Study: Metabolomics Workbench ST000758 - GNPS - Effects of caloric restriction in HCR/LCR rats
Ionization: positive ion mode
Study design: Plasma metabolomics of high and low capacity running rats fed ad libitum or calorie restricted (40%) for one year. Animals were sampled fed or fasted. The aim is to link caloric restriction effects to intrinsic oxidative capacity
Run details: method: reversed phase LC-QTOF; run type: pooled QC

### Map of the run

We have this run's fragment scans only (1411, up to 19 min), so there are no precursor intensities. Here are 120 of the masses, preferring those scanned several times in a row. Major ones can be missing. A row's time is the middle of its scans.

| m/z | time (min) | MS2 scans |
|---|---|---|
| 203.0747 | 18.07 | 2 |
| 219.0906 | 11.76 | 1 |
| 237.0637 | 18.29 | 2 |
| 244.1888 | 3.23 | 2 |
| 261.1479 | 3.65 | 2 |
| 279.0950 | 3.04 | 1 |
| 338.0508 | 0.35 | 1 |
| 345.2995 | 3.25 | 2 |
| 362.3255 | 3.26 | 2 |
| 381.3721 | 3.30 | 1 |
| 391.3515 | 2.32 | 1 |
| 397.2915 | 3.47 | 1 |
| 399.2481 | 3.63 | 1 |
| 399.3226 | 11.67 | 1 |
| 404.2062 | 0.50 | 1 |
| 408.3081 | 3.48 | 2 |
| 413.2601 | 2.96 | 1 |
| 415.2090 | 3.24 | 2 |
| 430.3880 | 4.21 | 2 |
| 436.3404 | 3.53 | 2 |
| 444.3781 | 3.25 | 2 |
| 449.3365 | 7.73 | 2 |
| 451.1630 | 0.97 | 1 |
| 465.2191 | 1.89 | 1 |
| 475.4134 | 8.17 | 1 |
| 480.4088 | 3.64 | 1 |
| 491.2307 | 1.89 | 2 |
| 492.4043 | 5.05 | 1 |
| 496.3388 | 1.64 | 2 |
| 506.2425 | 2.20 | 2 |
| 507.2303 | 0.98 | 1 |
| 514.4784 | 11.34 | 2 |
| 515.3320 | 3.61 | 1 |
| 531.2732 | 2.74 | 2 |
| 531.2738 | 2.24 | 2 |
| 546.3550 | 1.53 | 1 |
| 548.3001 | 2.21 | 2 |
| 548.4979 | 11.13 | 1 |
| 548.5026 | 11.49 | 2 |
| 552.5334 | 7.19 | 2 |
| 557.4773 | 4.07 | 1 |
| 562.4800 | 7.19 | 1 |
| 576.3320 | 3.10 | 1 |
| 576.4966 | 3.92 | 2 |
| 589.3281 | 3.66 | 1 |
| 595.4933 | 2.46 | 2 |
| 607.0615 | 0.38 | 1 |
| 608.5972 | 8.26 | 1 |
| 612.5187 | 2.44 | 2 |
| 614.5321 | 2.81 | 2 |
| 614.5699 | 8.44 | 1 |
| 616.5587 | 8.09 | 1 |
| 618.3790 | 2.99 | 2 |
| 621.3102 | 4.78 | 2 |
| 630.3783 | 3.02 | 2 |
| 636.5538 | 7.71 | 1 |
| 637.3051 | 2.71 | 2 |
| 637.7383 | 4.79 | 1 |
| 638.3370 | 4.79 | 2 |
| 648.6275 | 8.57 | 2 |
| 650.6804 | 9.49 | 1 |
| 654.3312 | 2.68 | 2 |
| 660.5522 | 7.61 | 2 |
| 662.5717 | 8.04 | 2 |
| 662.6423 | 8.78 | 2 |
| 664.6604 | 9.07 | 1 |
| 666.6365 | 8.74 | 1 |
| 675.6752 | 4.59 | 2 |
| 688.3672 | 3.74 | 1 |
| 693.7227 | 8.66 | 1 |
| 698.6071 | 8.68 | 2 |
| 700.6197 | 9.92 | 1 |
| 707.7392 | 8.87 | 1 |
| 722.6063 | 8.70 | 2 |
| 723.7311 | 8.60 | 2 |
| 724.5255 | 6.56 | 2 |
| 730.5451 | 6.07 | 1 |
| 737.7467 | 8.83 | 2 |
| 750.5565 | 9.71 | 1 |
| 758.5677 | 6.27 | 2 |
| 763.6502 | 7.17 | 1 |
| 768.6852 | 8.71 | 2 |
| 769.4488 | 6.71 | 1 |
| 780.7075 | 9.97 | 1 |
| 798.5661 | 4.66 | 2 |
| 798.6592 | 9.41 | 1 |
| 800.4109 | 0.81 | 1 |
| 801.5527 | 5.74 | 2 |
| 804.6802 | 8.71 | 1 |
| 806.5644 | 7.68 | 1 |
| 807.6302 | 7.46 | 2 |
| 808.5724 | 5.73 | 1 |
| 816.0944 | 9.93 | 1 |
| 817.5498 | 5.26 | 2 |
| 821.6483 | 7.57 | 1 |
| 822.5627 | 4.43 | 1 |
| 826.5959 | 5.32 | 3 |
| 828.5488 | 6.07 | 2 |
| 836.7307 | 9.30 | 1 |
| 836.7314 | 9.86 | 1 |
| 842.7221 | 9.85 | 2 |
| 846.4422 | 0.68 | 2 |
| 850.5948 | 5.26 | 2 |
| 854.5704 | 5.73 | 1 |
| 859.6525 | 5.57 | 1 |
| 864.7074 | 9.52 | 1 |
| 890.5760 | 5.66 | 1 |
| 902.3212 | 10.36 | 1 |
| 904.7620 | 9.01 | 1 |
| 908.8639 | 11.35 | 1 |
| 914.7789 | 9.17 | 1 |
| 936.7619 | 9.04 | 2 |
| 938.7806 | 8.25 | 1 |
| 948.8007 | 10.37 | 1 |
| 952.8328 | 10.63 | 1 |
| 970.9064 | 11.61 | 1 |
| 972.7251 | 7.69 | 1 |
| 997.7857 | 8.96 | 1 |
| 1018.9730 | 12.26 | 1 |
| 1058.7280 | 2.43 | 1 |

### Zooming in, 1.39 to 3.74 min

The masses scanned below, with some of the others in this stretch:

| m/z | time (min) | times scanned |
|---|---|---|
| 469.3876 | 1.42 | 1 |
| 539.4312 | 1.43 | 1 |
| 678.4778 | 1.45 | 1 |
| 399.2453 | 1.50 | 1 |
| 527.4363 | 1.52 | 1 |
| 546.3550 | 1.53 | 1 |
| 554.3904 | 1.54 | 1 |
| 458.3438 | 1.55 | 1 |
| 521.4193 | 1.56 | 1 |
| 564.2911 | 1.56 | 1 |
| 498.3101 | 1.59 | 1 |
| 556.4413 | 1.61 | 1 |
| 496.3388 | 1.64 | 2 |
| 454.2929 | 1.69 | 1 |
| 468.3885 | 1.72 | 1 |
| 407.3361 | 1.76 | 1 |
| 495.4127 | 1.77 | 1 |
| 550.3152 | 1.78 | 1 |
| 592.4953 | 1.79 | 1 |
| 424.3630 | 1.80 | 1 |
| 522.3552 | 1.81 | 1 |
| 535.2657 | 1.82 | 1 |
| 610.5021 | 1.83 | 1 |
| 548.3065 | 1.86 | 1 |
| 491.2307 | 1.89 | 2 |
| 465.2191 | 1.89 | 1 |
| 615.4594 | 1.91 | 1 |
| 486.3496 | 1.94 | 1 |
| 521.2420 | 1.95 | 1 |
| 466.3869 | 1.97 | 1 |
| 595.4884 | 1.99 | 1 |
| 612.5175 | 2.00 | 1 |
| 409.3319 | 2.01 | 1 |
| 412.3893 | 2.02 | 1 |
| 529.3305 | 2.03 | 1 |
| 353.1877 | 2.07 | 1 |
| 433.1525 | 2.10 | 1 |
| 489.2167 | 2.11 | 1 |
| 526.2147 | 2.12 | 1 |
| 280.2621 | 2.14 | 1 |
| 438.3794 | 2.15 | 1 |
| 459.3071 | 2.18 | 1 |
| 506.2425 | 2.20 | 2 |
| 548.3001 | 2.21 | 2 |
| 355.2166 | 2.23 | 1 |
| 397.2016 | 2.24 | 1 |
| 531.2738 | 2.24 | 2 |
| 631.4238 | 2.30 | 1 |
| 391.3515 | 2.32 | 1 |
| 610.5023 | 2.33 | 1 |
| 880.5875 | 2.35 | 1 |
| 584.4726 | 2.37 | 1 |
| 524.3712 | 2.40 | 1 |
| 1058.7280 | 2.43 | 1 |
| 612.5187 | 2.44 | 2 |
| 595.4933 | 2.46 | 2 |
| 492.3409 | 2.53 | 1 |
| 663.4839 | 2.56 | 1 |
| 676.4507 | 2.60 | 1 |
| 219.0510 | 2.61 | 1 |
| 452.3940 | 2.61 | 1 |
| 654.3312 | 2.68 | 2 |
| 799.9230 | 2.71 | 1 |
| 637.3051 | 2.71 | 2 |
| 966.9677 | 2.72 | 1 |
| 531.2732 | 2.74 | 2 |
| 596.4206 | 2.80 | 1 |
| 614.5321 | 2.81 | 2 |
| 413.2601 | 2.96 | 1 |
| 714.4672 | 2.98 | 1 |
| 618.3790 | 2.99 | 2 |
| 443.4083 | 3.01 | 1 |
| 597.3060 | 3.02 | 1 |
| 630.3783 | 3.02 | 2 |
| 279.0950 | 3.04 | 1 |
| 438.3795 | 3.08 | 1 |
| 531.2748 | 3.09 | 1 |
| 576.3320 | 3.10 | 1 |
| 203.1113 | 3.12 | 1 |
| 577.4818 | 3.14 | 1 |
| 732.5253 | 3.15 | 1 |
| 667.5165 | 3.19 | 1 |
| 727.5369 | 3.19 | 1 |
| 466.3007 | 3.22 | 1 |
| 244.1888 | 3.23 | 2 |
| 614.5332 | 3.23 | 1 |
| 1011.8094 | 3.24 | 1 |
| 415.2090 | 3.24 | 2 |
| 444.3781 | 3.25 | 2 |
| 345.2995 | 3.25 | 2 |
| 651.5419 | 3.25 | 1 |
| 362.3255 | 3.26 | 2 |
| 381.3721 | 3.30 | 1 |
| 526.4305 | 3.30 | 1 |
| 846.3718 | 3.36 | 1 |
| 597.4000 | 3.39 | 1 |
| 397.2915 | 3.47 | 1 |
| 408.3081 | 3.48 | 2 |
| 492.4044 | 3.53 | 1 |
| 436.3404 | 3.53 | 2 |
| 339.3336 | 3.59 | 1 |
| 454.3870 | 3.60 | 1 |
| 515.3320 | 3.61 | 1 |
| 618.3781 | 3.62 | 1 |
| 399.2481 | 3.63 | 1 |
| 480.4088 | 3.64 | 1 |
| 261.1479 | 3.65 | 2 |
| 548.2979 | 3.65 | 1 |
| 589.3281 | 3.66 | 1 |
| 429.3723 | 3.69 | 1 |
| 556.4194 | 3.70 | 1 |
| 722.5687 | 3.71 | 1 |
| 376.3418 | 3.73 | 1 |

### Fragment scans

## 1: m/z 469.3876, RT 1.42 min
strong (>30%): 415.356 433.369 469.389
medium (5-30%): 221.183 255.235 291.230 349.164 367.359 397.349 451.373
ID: Precursor loses 2 H2O to 433.369, 3 H2O to 415.356. Formula candidates: C28H53O5+ 0.72. The first would be C28H52O5 as [M+H]+. If C28H53O5+: fragment formulas: 433.369 C28H49O3+, 415.356 C28H47O2+, 397.349 C28H45O+, 367.359 C24H47O2+. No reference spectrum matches.

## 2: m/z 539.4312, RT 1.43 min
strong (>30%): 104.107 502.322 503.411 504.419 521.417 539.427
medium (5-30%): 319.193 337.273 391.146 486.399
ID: Ion formula probably C32H59O6+. A better scan would help confirm this.

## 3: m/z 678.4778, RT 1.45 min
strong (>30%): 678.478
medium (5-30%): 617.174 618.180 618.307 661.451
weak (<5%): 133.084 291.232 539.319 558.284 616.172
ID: Composition C35H68NO11+; not identified further. A better scan would help confirm this.

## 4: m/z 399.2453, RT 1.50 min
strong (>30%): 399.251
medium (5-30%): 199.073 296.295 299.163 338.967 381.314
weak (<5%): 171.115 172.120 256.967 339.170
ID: Formula: undetermined. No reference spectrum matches.

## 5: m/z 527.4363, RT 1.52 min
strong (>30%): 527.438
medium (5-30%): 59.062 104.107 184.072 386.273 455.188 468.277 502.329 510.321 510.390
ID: By mass alone: 104.107 C5H14NO+. Often a marker: 104.107 (choline); isomers are possible. Formula: undetermined. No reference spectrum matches.

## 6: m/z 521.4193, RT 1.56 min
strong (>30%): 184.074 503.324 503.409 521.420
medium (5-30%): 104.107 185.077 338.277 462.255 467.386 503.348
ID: Precursor loses H2O to 503.409. By mass alone: 104.107 C5H14NO+. Often a marker: 104.107 (choline); isomers are possible. Formula: undetermined. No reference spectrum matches.

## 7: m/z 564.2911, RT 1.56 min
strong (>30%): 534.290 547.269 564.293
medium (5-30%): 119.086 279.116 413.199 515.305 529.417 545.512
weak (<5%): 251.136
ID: Ion formula probably C33H42NO7+.
Peaks: m/z 564.293 precursor; m/z 547.269 C33H39O7+ (NH3 lost); m/z 279.116 C22H15+; m/z 119.086 C9H11+

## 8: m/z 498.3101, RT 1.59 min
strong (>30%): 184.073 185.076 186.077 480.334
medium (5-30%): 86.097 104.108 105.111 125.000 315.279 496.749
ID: By mass alone: 104.108 C5H14NO+, 86.097 C5H12N+. Often a marker: 104.108 (choline); isomers are possible. Formula: undetermined. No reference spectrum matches.

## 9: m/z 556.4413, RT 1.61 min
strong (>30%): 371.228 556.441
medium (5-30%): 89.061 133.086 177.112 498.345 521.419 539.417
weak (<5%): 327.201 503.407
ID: [M+NH4]+ of C28H58O9; a weak lead is Octaethylene glycol monododecyl ether, CCCCCCCCCCCCOCCOCCOCCOCCOCCOCCOCCOCCO or something close to it.
Peaks: m/z 556.441 precursor; m/z 539.417 C28H59O9+ (NH3 lost); m/z 371.228 C16H35O9+; m/z 327.201 C14H31O8+; m/z 177.112 C8H17O4+; m/z 133.086 C6H13O3+; m/z 89.061 C4H9O2+

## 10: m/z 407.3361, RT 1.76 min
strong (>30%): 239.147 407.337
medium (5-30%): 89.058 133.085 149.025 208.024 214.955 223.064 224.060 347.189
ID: Composition C22H47O6+; not identified further. A better scan would help confirm this.

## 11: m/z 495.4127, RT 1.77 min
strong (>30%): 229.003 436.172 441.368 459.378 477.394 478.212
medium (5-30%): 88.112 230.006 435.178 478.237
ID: By mass alone: 88.112 C5H14N+. Formula: undetermined. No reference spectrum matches.

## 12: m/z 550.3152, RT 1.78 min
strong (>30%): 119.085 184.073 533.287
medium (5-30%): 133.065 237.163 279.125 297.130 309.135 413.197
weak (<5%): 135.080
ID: Precursor loses NH3 to 533.287. By mass alone: 119.085 C9H11+. Formula candidates: C25H48N3O8S+ 0.21. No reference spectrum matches.

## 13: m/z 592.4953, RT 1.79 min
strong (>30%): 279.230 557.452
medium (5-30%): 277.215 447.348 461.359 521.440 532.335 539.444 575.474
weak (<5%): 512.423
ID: Ion formula probably C36H66NO5+. A better scan would help confirm this.

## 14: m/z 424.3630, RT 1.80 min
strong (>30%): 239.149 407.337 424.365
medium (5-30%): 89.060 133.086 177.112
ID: Likely Laureth-5, CCCCCCCCCCCCOCCOCCOCCOCCOCCO or a close isomer (C22H46O6, [M+NH4]+).
Peaks: m/z 424.365 precursor; m/z 407.337 C22H47O6+ (NH3 lost); m/z 239.149 C10H23O6+

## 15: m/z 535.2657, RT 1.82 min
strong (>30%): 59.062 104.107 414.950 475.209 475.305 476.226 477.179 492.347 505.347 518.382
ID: By mass alone: 104.107 C5H14NO+. Often a marker: 104.107 (choline); isomers are possible. Formula: undetermined. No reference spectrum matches.

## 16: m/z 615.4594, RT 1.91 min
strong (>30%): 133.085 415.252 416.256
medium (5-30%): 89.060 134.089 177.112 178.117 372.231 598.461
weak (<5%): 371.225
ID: Composition C36H64NaO6+; not identified further. Another ion of the same compound would help confirm this.

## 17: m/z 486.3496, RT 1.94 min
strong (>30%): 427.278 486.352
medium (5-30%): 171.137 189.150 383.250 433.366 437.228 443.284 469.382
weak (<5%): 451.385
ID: Precursor loses C3H9N to 427.278. Formula: undetermined. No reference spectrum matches.

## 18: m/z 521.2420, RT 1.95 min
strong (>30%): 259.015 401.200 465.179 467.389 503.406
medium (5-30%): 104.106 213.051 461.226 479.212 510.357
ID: Precursor loses C4H8 to 465.179. By mass alone: 104.106 C5H14NO+. Often a marker: 104.106 (choline); isomers are possible. Formula: undetermined. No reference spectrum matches.

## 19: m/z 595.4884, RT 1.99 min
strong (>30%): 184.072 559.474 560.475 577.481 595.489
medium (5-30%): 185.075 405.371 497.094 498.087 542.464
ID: Precursor loses H2O to 577.481. Formula: undetermined. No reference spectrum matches.

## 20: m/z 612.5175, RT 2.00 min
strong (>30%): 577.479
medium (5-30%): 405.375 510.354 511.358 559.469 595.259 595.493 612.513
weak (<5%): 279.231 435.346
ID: Precursor loses NH3 to 595.493, H2O + NH3 to 577.479. Formula: undetermined. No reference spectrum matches.

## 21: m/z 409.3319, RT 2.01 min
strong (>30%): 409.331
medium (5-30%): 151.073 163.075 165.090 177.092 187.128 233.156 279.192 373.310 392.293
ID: Ion formula probably C25H45O4+. A better scan would help confirm this.

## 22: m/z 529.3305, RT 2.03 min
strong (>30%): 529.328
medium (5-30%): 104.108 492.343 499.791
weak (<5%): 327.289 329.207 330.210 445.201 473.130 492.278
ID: By mass alone: 104.108 C5H14NO+. Often a marker: 104.108 (choline); isomers are possible. Formula: undetermined. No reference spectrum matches.

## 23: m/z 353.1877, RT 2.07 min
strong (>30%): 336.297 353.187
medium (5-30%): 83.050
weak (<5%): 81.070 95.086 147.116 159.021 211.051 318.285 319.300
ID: By mass alone: 147.116 C11H15+, 95.086 C7H11+, 83.050 C5H7O+, 81.070 C6H9+. Formula: undetermined. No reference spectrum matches.

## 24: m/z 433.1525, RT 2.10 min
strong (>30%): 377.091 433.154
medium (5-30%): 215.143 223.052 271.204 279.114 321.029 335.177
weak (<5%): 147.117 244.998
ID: Precursor loses C4H8 to 377.091, H3PO4 to 335.177. By mass alone: 147.117 C11H15+. Formula: undetermined. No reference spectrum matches.

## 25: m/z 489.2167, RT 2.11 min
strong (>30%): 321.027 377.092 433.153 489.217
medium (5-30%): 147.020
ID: Ion formula probably C23H39O7P2+. Another ion of the same compound would help confirm this.
Peaks: m/z 489.217 precursor; m/z 433.153 C19H31O7P2+ (C4H8 lost); m/z 377.092 C15H23O7P2+; m/z 321.027 C11H15O7P2+; m/z 147.020 C5H8O3P+

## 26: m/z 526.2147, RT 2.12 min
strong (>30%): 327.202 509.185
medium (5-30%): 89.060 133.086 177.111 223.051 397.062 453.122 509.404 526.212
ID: By mass alone: 89.060 C4H9O2+. Formula: undetermined. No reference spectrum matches.

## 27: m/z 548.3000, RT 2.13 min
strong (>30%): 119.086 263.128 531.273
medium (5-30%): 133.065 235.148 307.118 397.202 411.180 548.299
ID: C33H42NO6+; most likely C33H38O6 as [M+NH4]+. No structure assigned.
Peaks: m/z 548.299 precursor; m/z 531.273 C33H39O6+ (NH3 lost); m/z 411.180 C24H27O6+; m/z 397.202 C24H29O5+; m/z 307.118 C16H19O6+; m/z 263.128 C15H19O4+; m/z 235.148 C18H19+; m/z 133.065 C9H9O+; m/z 119.086 C9H11+

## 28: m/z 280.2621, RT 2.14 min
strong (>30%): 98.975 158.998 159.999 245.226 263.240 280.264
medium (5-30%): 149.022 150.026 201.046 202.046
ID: Ion formula probably C18H34NO+. Some main peaks are unassigned, so the spectrum may be mixed.

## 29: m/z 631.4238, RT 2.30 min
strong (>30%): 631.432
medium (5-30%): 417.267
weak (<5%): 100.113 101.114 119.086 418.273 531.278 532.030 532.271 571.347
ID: By mass alone: 119.086 C9H11+, 100.113 C6H14N+. Formula: undetermined. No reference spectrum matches.

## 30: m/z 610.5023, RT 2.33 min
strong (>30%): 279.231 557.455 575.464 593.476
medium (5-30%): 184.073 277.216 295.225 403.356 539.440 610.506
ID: C36H68NO6+; most likely C36H64O6 as [M+NH4]+. No structure assigned.
Peaks: m/z 610.506 precursor; m/z 593.476 C36H65O6+ (NH3 lost); m/z 575.464 C36H63O5+ (H2O + NH3 lost); m/z 557.455 C36H61O4+ (2 H2O + NH3 lost); m/z 403.356 C27H47O2+; m/z 279.231 C18H31O2+; m/z 277.216 C18H29O2+

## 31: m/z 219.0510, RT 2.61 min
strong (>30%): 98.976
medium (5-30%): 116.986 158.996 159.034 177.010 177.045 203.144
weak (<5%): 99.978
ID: Reads as metal adduct ion.

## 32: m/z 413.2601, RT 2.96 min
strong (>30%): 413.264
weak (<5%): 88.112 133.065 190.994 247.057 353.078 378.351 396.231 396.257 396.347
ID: By mass alone: 88.112 C5H14N+. Formula: undetermined. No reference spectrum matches.

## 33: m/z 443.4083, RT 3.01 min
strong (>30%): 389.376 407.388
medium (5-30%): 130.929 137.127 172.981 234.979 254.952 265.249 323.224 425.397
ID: Ion formula probably C27H55O4+.
Peaks: m/z 425.397 C27H53O3+ (H2O lost); m/z 407.388 C27H51O2+ (2 H2O lost); m/z 389.376 C27H49O+ (3 H2O lost)

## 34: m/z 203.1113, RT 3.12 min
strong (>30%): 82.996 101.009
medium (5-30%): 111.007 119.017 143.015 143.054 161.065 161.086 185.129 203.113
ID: Precursor loses C3H6 to 161.065. Formula: undetermined. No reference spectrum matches.

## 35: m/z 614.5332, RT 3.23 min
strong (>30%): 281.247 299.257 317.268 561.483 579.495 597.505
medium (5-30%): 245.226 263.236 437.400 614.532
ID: Composition C36H72NO6+; not identified further.
Peaks: m/z 614.532 precursor; m/z 597.505 C36H69O6+ (NH3 lost); m/z 579.495 C36H67O5+ (H2O + NH3 lost); m/z 437.400 C28H53O3+; m/z 317.268 C18H37O4+; m/z 299.257 C18H35O3+; m/z 281.247 C18H33O2+; m/z 263.236 C18H31O+; m/z 245.226 C18H29+

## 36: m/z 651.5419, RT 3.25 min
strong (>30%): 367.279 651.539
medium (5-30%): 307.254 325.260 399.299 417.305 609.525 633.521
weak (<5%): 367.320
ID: Formula candidates: C35H76N2O6P+ 0.18. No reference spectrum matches.

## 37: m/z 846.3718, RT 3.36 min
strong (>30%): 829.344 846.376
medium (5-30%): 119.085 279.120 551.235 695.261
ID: Precursor loses NH3 to 829.344. By mass alone: 119.085 C9H11+. Formula: undetermined. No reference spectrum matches.

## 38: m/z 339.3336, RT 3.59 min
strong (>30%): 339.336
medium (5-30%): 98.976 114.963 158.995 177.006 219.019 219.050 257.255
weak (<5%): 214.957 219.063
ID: Composition C21H43N2O+; not identified further.

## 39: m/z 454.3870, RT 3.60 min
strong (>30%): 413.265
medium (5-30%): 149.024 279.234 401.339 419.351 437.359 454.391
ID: Precursor loses NH3 to 437.359, H2O + NH3 to 419.351. Formula: undetermined. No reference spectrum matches.

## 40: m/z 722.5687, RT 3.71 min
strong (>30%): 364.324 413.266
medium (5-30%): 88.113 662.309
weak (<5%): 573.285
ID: Formula candidates: C39H81NO8P+ 0.50. The first would be C39H80NO8P as [M+H]+. If C39H81NO8P+: fragment formulas: 413.266 C19H42O7P+, 88.113 C5H14N+. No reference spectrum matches.

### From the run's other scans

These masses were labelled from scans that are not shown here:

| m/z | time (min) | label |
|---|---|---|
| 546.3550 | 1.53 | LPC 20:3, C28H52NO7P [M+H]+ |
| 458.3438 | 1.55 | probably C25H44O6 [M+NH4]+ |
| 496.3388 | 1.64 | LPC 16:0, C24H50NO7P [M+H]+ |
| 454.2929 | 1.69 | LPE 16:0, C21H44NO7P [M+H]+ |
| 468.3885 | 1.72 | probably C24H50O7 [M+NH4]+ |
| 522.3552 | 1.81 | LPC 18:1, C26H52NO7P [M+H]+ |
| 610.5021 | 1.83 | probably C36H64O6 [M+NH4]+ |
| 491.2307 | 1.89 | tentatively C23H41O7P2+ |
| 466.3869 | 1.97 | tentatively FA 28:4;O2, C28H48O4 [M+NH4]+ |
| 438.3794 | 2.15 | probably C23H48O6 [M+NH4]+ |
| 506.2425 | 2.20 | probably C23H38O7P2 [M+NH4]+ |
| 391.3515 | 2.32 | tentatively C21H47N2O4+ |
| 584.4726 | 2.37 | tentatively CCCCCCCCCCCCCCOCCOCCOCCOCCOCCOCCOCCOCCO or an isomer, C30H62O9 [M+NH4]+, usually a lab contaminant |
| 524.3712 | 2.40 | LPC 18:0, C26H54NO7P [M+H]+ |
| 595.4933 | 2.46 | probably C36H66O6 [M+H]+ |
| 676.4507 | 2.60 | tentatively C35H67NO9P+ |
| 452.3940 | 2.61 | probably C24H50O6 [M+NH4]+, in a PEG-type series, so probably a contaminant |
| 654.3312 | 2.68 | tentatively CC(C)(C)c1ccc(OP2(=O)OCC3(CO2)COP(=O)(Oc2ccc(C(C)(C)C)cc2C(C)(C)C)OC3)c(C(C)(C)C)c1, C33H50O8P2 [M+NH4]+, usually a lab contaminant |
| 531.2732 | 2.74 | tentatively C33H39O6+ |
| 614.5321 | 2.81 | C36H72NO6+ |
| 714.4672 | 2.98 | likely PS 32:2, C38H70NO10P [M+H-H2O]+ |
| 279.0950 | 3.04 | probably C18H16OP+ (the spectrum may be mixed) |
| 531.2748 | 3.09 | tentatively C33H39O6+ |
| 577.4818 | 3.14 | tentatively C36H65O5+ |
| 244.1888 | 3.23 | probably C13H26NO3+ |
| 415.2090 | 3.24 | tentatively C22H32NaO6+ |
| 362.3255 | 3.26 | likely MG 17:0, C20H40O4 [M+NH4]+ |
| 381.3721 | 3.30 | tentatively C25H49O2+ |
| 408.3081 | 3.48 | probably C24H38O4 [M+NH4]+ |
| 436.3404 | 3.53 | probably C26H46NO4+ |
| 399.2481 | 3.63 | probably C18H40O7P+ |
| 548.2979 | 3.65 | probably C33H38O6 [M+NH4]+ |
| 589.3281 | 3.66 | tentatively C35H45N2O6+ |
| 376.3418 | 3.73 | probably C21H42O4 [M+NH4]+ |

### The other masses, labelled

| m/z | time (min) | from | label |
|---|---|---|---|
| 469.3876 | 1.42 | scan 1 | no label |
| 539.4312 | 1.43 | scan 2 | tentatively C32H59O6+ |
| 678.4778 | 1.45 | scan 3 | probably C35H68NO11+ |
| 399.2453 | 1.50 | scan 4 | no label |
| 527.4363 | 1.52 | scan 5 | no label |
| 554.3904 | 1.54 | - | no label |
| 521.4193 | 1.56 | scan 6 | no label |
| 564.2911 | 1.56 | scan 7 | tentatively C33H42NO7+ |
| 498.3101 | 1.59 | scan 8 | no label |
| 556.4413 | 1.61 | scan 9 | tentatively Octaethylene glycol monododecyl ether or an isomer, C28H58O9 [M+NH4]+, usually a lab contaminant |
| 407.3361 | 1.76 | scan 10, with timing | probably [M+H]+ of the molecule that gives 424.3630 (likely Laureth-5 or an isomer), usually a lab contaminant |
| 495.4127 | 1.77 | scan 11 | no label |
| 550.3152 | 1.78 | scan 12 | no label |
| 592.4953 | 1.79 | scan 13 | tentatively C36H66NO5+ |
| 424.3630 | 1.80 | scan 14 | likely Laureth-5 or an isomer, C22H46O6 [M+NH4]+, usually a lab contaminant |
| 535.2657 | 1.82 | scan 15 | no label |
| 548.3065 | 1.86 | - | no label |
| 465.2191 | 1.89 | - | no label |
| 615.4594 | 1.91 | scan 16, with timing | probably [M+Na]+ of the molecule that gives 610.5021 (C36H64O6) |
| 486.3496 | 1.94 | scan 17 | no label |
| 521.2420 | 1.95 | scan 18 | no label |
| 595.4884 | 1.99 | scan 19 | no label |
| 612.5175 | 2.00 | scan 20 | no label |
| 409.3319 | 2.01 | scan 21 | tentatively C25H45O4+ |
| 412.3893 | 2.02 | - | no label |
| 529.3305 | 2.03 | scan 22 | no label |
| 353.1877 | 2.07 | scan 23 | no label |
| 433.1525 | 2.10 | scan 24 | no label |
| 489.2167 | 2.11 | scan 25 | tentatively C23H39O7P2+ |
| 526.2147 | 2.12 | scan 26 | no label |
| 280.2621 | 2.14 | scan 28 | tentatively C18H34NO+ (the spectrum may be mixed) |
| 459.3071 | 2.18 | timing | probably [M+K]+ of the molecule that gives 438.3794 (C23H48O6) |
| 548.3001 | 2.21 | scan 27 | probably C33H38O6 [M+NH4]+ |
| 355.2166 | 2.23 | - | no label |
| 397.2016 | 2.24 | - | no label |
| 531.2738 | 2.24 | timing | probably [M+H]+ of the molecule that gives 548.3001 (C33H38O6) |
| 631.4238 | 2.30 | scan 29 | no label |
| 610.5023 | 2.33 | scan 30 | probably C36H64O6 [M+NH4]+ |
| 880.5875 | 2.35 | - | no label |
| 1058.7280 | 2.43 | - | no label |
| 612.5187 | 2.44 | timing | probably [M+NH4]+ of the molecule that gives 595.4933 (C36H66O6) |
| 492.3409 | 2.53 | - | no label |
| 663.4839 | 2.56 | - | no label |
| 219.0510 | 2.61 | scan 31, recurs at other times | probably a metal adduct ion (perhaps background, or a peak's tail) |
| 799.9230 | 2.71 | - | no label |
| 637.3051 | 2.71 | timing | probably [M+H]+ of the molecule that gives 654.3312 (C33H50O8P2), usually a lab contaminant |
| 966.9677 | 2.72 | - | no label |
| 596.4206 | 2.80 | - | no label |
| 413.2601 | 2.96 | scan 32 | no label |
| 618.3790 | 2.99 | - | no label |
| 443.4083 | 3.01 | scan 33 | tentatively C27H55O4+ |
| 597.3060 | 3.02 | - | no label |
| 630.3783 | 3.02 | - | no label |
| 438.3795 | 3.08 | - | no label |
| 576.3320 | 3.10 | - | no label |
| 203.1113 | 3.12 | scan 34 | no label |
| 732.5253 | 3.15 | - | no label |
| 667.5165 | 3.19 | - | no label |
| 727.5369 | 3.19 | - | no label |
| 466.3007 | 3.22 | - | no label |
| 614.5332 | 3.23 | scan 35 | C36H72NO6+ |
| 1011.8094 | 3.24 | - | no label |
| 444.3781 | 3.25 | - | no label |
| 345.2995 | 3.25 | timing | probably [M+H]+ of the molecule that gives 362.3255 (likely MG 17:0) |
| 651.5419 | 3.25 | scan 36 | no label |
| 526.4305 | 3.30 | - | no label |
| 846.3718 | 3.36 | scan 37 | no label |
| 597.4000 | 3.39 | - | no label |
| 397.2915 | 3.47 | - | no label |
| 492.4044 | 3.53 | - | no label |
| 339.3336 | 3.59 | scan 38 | probably C21H43N2O+ |
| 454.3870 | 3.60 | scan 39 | no label |
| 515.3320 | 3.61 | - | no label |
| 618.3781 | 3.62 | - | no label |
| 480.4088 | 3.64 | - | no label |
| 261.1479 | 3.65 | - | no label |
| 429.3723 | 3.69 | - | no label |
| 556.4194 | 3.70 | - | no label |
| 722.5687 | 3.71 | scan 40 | no label |

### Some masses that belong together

- At 1.80 min, 2 masses probably come from one molecule, likely Laureth-5 or an isomer (C22H46O6), usually a lab contaminant: 424.3630 [M+NH4]+ and 407.3361 [M+H]+.
- At 1.83 min, 2 masses probably come from one molecule, C36H64O6: 610.5021 [M+NH4]+ and 615.4594 [M+Na]+.
- At 2.15 min, 2 masses probably come from one molecule, C23H48O6: 438.3794 [M+NH4]+ and 459.3071 [M+K]+.
- At 2.21 min, 2 masses probably come from one molecule, C33H38O6: 548.3001 [M+NH4]+ and 531.2738 [M+H]+.
- At 2.46 min, 2 masses probably come from one molecule, C36H66O6: 595.4933 [M+H]+ and 612.5187 [M+NH4]+.
- At 2.68 min, 2 masses probably come from one molecule, tentatively CC(C)(C)c1ccc(OP2(=O)OCC3(CO2)COP(=O)(Oc2ccc(C(C)(C)C)cc2C(C)(C)C)OC3)c(C(C)(C)C)c1 (C33H50O8P2), usually a lab contaminant: 654.3312 [M+NH4]+ and 637.3051 [M+H]+.
- At 3.26 min, 2 masses probably come from one molecule, likely MG 17:0 (C20H40O4): 362.3255 [M+NH4]+ and 345.2995 [M+H]+.